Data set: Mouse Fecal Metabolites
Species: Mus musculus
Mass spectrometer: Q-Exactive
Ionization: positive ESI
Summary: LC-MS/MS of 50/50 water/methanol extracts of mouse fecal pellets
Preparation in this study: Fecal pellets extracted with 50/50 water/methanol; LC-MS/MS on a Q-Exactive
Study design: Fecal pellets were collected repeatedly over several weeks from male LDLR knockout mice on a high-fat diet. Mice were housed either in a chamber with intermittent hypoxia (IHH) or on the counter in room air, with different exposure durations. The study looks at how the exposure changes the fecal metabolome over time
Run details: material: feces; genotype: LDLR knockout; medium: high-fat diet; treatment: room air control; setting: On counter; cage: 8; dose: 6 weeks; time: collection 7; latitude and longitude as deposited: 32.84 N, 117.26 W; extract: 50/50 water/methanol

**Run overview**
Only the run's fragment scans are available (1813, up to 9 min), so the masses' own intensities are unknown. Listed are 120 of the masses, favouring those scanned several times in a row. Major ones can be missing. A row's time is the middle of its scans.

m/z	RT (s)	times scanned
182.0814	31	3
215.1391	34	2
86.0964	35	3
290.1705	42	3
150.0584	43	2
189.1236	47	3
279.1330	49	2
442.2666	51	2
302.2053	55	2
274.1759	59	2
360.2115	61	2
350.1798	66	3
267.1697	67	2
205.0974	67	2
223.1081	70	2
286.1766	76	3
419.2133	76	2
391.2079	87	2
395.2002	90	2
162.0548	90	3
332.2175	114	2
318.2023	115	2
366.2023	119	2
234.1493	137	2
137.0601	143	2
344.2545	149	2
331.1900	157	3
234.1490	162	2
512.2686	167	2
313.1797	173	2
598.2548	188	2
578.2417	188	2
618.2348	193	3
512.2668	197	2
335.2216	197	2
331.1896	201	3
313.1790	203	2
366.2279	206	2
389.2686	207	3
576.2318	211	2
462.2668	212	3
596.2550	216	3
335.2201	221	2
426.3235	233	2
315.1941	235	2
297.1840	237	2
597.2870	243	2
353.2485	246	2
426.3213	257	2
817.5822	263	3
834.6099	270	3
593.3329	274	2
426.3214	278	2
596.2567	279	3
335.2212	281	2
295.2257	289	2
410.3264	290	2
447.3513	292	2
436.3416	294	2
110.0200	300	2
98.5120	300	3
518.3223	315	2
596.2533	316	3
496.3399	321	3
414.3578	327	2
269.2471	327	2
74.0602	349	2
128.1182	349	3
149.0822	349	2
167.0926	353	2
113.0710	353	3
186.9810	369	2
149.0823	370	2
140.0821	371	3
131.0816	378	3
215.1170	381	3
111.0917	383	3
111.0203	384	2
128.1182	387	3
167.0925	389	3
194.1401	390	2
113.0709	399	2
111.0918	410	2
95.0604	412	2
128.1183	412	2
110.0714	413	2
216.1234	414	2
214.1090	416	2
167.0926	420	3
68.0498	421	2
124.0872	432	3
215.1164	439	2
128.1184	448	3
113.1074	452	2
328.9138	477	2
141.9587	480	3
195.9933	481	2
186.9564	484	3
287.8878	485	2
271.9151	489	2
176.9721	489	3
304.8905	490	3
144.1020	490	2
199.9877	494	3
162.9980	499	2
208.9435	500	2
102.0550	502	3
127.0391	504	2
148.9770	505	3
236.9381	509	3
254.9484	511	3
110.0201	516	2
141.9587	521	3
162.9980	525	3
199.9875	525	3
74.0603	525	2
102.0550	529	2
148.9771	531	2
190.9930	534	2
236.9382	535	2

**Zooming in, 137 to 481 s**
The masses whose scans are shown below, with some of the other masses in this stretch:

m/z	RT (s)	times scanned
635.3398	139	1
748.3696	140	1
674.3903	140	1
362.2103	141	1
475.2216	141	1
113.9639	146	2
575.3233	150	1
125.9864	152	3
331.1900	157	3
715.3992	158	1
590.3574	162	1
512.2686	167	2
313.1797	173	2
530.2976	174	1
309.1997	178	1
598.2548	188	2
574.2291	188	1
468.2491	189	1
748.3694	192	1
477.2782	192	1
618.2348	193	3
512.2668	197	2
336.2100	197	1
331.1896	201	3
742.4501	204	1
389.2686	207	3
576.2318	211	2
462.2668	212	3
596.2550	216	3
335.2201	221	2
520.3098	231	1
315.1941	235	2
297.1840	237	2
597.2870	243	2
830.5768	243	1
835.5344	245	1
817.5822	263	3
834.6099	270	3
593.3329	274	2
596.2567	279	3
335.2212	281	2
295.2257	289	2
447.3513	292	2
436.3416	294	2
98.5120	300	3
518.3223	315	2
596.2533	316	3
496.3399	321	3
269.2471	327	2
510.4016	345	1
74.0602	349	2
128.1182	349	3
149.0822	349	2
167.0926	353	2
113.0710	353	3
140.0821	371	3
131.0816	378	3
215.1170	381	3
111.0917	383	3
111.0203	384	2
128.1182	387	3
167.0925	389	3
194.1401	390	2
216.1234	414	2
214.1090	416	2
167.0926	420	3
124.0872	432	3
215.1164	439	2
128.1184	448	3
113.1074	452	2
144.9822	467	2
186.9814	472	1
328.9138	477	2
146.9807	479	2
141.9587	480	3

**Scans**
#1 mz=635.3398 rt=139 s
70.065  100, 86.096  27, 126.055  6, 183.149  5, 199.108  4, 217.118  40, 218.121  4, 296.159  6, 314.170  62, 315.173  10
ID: Likely formula C30H46N6O9 ([M+H]+, ion C30H47N6O9+).
Assigned peaks: 70.065 C4H8N+; 86.096 C5H12N+; 126.055 C6H8NO2+; 183.149 C10H19N2O+; 199.108 C9H15N2O3+; 217.118 C9H17N2O4+; 314.170 C14H24N3O5+
Ranked candidates for C30H46N6O9 [M+H]+: CC(C)CC(NC(=O)C1CCCN1C(=O)C1CCC(=O)N1)C(=O)N1CCCC1C(=O)N1CCCC1C(=O)NC(C(=O)O)C(C)O (in silico), p=0.12; something else, p=0.88

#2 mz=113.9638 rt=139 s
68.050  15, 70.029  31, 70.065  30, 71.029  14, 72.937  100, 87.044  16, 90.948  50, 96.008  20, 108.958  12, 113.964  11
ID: Reads as iron adduct ion (FeC2H4NO+).

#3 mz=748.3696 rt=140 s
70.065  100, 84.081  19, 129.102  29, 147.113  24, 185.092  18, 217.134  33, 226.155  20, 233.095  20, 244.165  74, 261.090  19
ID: Likely CSCCC(NC(=O)C(N)CCC(=O)O)C(=O)N1CCCC1C(=O)NC(Cc1ccccc1)C(=O)N1CCCC1C(=O)NC(CCCCN)C(=O)O or a close isomer (C35H53N7O9S, [M+H]+). Class: Polypeptides.
Assigned peaks: 70.065 C4H8N+; 84.081 C5H10N+; 129.102 C6H13N2O+; 147.113 C6H15N2O2+; 185.092 C8H13N2O3+; 217.134 C13H17N2O+; 226.155 C11H20N3O2+; 244.165 C11H22N3O3+

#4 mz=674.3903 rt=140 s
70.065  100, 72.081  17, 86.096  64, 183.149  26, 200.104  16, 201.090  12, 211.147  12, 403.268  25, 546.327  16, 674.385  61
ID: Low-mass fragments fit 86.096 C5H12N+, 72.081 C4H10N+, 70.065 C4H8N+. Possible markers: 86.096 (leucine or isoleucine immonium), 70.065 (proline immonium). No confident formula. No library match.

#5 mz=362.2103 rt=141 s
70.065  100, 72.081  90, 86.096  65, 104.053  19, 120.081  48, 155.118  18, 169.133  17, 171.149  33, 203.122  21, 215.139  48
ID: Likely formula C16H31N3O4S ([M+H]+, ion C16H32N3O4S+). This scan alone may not settle the call.
Assigned peaks: 70.065 C4H8N+; 72.081 C4H10N+; 86.096 C5H12N+; 104.053 C4H10NS+; 120.081 C8H10N+; 155.118 C8H15N2O+; 169.133 C9H17N2O+ (loss of C7H15NO3S); 171.149 C9H19N2O+ (loss of C7H13NO3S); 203.122 C9H19N2OS+ (loss of C7H13NO3); 215.139 C10H19N2O3+ (loss of C6H13NOS)
Ranked candidates for C16H31N3O4S [M+H]+: Met-Ile-Val, CCC(C)C(NC(=O)C(N)CCSC)C(=O)NC(C(=O)O)C(C)C, p=0.08; Met-Leu-Val, CSCCC(N)C(=O)NC(CC(C)C)C(=O)NC(C(=O)O)C(C)C, p=0.07; something else, p=0.85

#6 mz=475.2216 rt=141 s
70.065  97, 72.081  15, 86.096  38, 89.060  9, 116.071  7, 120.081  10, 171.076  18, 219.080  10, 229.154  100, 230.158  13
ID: Likely formula C20H34N4O7S ([M+H]+, ion C20H35N4O7S+).
Assigned peaks: 70.065 C4H8N+; 72.081 C4H10N+; 86.096 C5H12N+; 89.060 C4H9O2+; 116.071 C5H10NO2+; 120.081 C8H10N+; 171.076 C7H11N2O3+; 229.154 C11H21N2O3+
Ranked candidates for C20H34N4O7S [M+H]+: CCC(C)C(NC(=O)C1CCCN1C(=O)C(CCSC)NC(=O)C(N)CC(=O)O)C(=O)O (in silico), p=0.08; CSCCC(NC(=O)C(N)CC(=O)O)C(=O)N1CCCC1C(=O)NC(CC(C)C)C(=O)O (in silico), p=0.04; something else, p=0.88

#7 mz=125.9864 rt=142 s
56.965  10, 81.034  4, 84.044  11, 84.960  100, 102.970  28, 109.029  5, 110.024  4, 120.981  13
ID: Reads as calcium adduct ion (CaC3H4NO2+).

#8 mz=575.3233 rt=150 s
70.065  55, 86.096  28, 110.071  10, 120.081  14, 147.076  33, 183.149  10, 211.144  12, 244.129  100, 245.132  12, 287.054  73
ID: Low-mass fragments fit 147.076 C5H11N2O3+, 120.081 C8H10N+, 86.096 C5H12N+, 70.065 C4H8N+. Possible markers: 86.096 (leucine or isoleucine immonium), 70.065 (proline immonium). No confident formula. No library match.

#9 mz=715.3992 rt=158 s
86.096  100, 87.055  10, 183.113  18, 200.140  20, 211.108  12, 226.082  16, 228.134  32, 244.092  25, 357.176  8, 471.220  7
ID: Likely formula C31H54N8O11 ([M+H]+, ion C31H55N8O11+).
Assigned peaks: 86.096 C5H12N+; 87.055 C3H7N2O+; 183.113 C9H15N2O2+; 200.140 C9H18N3O2+; 211.108 C10H15N2O3+; 226.082 C9H12N3O4+; 228.134 C10H18N3O3+; 244.092 C9H14N3O5+; 471.220 C19H31N6O8+

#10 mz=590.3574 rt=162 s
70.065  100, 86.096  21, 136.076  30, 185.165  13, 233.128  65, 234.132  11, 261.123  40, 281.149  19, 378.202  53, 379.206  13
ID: Likely formula C30H47N5O7 ([M+H]+, ion C30H48N5O7+). Class: Polypeptides.
Assigned peaks: 70.065 C4H8N+; 86.096 C5H12N+; 136.076 C8H10NO+; 185.165 C10H21N2O+; 233.128 C13H17N2O2+; 261.123 C14H17N2O3+; 281.149 C14H21N2O4+; 378.202 C19H28N3O5+

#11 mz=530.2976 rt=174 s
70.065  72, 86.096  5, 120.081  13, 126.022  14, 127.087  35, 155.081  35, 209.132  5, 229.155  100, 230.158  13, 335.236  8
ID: Likely formula C27H39N5O6 ([M+H]+, ion C27H40N5O6+). Class: Polypeptides.
Assigned peaks: 70.065 C4H8N+; 86.096 C5H12N+; 120.081 C8H10N+; 127.087 C6H11N2O+; 155.081 C7H11N2O2+; 209.132 C16H17+; 229.155 C11H21N2O3+; 335.236 C24H31O+ (loss of C3H9N5O5)
Ranked candidates for C27H39N5O6 [M+H]+: CCC(C)C(NC(=O)C1CCCN1C(=O)C(Cc1ccccc1)NC(=O)C1CCCN1C(=O)CN)C(=O)O, p=0.49; CC(C)CC(NC(=O)C1CCCN1C(=O)C(Cc1ccccc1)NC(=O)C1CCCN1C(=O)CN)C(=O)O, p=0.21; something else, p=0.30

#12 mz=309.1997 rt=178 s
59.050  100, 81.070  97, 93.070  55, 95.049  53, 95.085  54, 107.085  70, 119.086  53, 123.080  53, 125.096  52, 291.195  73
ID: Low-mass fragments fit 119.086 C9H11+, 107.085 C8H11+, 95.085 C7H11+, 93.070 C7H9+, 81.070 C6H9+, 59.050 C3H7O+. No confident formula. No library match.

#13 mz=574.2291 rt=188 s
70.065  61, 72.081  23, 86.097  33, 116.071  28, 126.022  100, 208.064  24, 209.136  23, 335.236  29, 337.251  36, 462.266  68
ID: Low-mass fragments fit 116.071 C5H10NO2+, 86.097 C5H12N+, 72.081 C4H10N+, 70.065 C4H8N+. Possible markers: 86.097 (leucine or isoleucine immonium), 70.065 (proline immonium). Ranked ion formulas (unconfirmed): C30H40NO6S2+, score 0.13. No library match.

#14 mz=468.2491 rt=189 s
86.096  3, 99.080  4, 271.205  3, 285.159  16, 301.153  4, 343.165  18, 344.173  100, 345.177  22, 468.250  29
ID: Composition C26H34N3O5+; not identified further. May be an in-source fragment.
Assigned peaks: 99.080 C6H11O+; 285.159 C17H21N2O2+ (loss of C9H13NO3); 301.153 C17H21N2O3+ (loss of C9H13NO2); 343.165 C19H23N2O4+ (loss of C7H11NO); 344.173 C19H24N2O4+•; 468.250 C26H34N3O5+ (precursor)

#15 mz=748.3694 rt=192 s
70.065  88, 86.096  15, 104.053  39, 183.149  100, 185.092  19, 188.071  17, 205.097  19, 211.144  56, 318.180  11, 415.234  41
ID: Tentatively CSCCC(NC(=O)C(NC(=O)C(N)C(C)O)C(C)O)C(=O)N1CCCC1C(=O)NC(CC(C)C)C(=O)NC(Cc1c[nH]c2ccccc12)C(=O)O or a related isomer (C35H53N7O9S, [M+H]+). Class: Carboxylic acids and derivatives.
Assigned peaks: 70.065 C4H8N+; 86.096 C5H12N+; 104.053 C4H10NS+; 183.149 C10H19N2O+; 185.092 C8H13N2O3+; 205.097 C11H13N2O2+; 211.144 C11H19N2O2+; 318.180 C17H24N3O3+
Ranked candidates for C35H53N7O9S [M+H]+: CSCCC(NC(=O)C(NC(=O)C(N)C(C)O)C(C)O)C(=O)N1CCCC1C(=O)NC(CC(C)C)C(=O)NC(Cc1c[nH]c2ccccc12)C(=O)O, p=0.33; something else, p=0.67

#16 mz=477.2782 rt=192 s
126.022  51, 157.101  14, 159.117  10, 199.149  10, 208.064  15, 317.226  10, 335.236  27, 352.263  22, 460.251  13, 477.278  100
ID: Precursor ion composition C26H41N2O4S+; no structure assigned.
Assigned peaks: 126.022 C2H8NO3S+; 157.101 C12H13+; 159.117 C12H15+; 199.149 C15H19+; 208.064 C7H14NO4S+; 352.263 C24H34NO+ (loss of C2H7NO3S); 460.251 C26H38NO4S+ (loss of NH3); 477.278 C26H41N2O4S+ (precursor)

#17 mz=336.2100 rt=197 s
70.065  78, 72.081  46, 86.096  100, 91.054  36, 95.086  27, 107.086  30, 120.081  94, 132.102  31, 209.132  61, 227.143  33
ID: Low-mass fragments fit 120.081 C8H10N+, 107.086 C8H11+, 95.086 C7H11+, 91.054 C7H7+, 86.096 C5H12N+, 72.081 C4H10N+, 70.065 C4H8N+. Possible markers: 120.081 (phenylalanine immonium), 91.054 (benzyl or tropylium), 86.096 (leucine or isoleucine immonium). Ranked ion formulas (unconfirmed): C19H31NO2P+, score 0.13; C18H30N3OS+, score 0.09. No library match.

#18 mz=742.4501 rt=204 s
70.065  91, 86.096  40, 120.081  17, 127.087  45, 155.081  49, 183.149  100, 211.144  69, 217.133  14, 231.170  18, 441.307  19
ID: Likely formula C38H59N7O8 ([M+H]+, ion C38H60N7O8+). Class: Polypeptides.
Assigned peaks: 70.065 C4H8N+; 86.096 C5H12N+; 120.081 C8H10N+; 127.087 C6H11N2O+; 155.081 C7H11N2O2+; 183.149 C10H19N2O+; 211.144 C11H19N2O2+; 217.133 C13H17N2O+; 231.170 C11H23N2O3+; 441.307 C22H41N4O5+
Ranked candidates for C38H59N7O8 [M+H]+: CCC(C)C(NC(=O)C(NC(=O)C1CCCN1C(=O)C(Cc1ccccc1)NC(=O)C1CCCN1C(=O)CN)C(C)CC)C(=O)NC(C(=O)O)C(C)C, p=0.48; CCC(C)C(NC(=O)C1CCCN1C(=O)C(Cc1ccccc1)NC(=O)C1CCCN1C(=O)CN)C(=O)NC(CC(C)C)C(=O)NC(C(=O)O)C(C)C, p=0.12; something else, p=0.40

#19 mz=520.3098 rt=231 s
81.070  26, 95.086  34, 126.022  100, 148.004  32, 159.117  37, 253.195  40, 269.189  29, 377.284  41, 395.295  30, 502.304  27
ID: Level 4: C29H46NO5S+.
Assigned peaks: 81.070 C6H9+; 95.086 C7H11+; 126.022 C2H8NO3S+; 159.117 C12H15+; 253.195 C19H25+; 269.189 C19H25O+; 377.284 C27H37O+; 395.295 C27H39O2+ (loss of C2H7NO3S)

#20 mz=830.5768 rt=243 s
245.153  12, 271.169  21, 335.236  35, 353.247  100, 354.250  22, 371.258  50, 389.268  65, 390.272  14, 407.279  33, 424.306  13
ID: Tentatively 3-alpha-7-beta-12-keto, CC(CCC(=O)O)C1CCC2C3C(O)CC4CC(O)CCC4(C)C3CC(=O)C12C (C24H38O5, [2M+NH4]+). Class: Steroids and steroid derivatives. Another ion of the same compound would help confirm this.
Assigned peaks: 245.153 C16H21O2+; 271.169 C18H23O2+; 335.236 C24H31O+; 353.247 C24H33O2+; 371.258 C24H35O3+; 389.268 C24H37O4+; 407.279 C24H39O5+; 424.306 C24H42NO5+

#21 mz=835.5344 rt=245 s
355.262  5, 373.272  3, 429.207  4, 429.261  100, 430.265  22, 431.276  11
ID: Comes out with scan 20, and together they fit one molecule, C24H38O5, as [2M+NH4]+ there and [2M+Na]+ here. So this ion is probably C48H76NaO10+.
Assigned peaks: 429.207 C28H29O4+

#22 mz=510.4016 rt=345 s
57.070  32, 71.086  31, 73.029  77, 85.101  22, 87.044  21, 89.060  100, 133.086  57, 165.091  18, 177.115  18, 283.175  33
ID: Likely formula C26H52O8 ([M+NH4]+, ion C26H56NO8+). Class: Carboxylic acids and derivatives.
Assigned peaks: 57.070 C4H9+; 71.086 C5H11+; 73.029 C3H5O2+; 85.101 C6H13+; 87.044 C4H7O2+; 89.060 C4H9O2+; 133.086 C6H13O3+; 165.091 C10H13O2+; 177.115 C11H15NO+•; 283.175 C12H27O7+
Ranked candidates for C26H52O8 [M+NH4]+: CCCCCCCCCCCCCOCCOCCOCCOCCOCCOCCOC=O (in silico), p=0.05; CCCCCCCCCCCCCC(=O)OCCOCCOCCOCCOCCOCCO, p=0.05; something else, p=0.90

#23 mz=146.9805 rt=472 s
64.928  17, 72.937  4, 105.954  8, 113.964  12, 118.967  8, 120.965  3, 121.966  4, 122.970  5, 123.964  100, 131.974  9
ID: Reads as inorganic or metal-containing ion.

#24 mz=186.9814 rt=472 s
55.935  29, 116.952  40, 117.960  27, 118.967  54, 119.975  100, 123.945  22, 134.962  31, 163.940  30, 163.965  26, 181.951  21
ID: Reads as inorganic or metal-containing ion.

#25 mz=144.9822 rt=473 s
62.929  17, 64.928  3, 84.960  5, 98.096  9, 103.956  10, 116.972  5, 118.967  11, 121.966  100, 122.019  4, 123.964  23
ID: Reads as inorganic or metal-containing ion.

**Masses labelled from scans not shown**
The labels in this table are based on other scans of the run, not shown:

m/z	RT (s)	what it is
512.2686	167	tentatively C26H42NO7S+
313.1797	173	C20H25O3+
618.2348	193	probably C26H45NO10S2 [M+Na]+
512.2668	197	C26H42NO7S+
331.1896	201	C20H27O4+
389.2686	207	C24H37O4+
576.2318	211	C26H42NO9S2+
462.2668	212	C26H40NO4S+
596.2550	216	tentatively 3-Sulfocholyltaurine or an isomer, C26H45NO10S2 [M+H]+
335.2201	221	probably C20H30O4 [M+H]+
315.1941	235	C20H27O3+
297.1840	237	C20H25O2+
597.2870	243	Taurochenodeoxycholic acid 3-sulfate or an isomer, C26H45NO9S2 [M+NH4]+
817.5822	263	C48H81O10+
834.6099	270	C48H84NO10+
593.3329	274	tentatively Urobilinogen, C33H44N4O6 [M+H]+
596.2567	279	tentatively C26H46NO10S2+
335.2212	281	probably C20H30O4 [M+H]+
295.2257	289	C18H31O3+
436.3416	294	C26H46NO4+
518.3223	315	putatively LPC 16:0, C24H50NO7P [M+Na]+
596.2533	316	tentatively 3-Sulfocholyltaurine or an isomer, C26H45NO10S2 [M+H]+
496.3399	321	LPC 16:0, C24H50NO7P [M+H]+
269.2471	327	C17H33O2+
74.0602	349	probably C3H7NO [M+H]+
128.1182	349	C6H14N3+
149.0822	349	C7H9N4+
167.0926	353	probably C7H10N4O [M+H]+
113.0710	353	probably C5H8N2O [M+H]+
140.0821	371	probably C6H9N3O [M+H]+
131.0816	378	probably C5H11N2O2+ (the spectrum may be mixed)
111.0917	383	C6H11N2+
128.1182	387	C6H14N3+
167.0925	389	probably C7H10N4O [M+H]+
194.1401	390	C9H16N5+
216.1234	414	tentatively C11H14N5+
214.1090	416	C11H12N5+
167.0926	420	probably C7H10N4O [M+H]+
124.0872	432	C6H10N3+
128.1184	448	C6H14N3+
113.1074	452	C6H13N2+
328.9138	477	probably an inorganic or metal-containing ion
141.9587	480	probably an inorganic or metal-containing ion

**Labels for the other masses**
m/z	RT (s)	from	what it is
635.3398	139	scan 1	probably C30H46N6O9 [M+H]+
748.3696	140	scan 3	likely CSCCC(NC(=O)C(N)CCC(=O)O)C(=O)N1CCCC1C(=O)NC(Cc1ccccc1)C(=O)N1CCCC1C(=O)NC(CCCCN)C(=O)O or an isomer, C35H53N7O9S [M+H]+
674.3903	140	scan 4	no label
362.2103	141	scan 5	probably C16H31N3O4S [M+H]+
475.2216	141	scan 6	probably C20H34N4O7S [M+H]+
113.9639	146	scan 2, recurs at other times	probably an iron adduct ion (perhaps background, or a peak's tail)
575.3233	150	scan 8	no label
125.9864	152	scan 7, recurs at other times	probably a calcium adduct ion (perhaps background, or a peak's tail)
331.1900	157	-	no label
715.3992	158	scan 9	probably C31H54N8O11 [M+H]+
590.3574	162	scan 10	probably C30H47N5O7 [M+H]+
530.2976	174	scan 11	probably C27H39N5O6 [M+H]+
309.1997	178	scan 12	no label
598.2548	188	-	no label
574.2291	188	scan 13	no label
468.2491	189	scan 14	probably C26H34N3O5+
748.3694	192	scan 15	tentatively CSCCC(NC(=O)C(NC(=O)C(N)C(C)O)C(C)O)C(=O)N1CCCC1C(=O)NC(CC(C)C)C(=O)NC(Cc1c[nH]c2ccccc12)C(=O)O or an isomer, C35H53N7O9S [M+H]+
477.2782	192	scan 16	C26H41N2O4S+
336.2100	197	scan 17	no label
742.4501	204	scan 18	probably C38H59N7O8 [M+H]+
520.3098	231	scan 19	C29H46NO5S+
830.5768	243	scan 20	tentatively 3-alpha-7-beta-12-keto, C24H38O5 [2M+NH4]+
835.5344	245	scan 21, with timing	probably [2M+Na]+ of the molecule that gives 830.5768 (tentatively 3-alpha-7-beta-12-keto)
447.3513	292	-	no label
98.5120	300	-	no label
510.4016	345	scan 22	probably C26H52O8 [M+NH4]+
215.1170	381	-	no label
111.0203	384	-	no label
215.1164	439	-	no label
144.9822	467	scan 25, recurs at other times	probably an inorganic or metal-containing ion (perhaps background, or a peak's tail)
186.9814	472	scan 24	probably an inorganic or metal-containing ion
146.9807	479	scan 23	probably an inorganic or metal-containing ion

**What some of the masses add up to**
- At 243 s, 2 masses probably come from one molecule, tentatively 3-alpha-7-beta-12-keto (C24H38O5): 830.5768 [2M+NH4]+ and 835.5344 [2M+Na]+.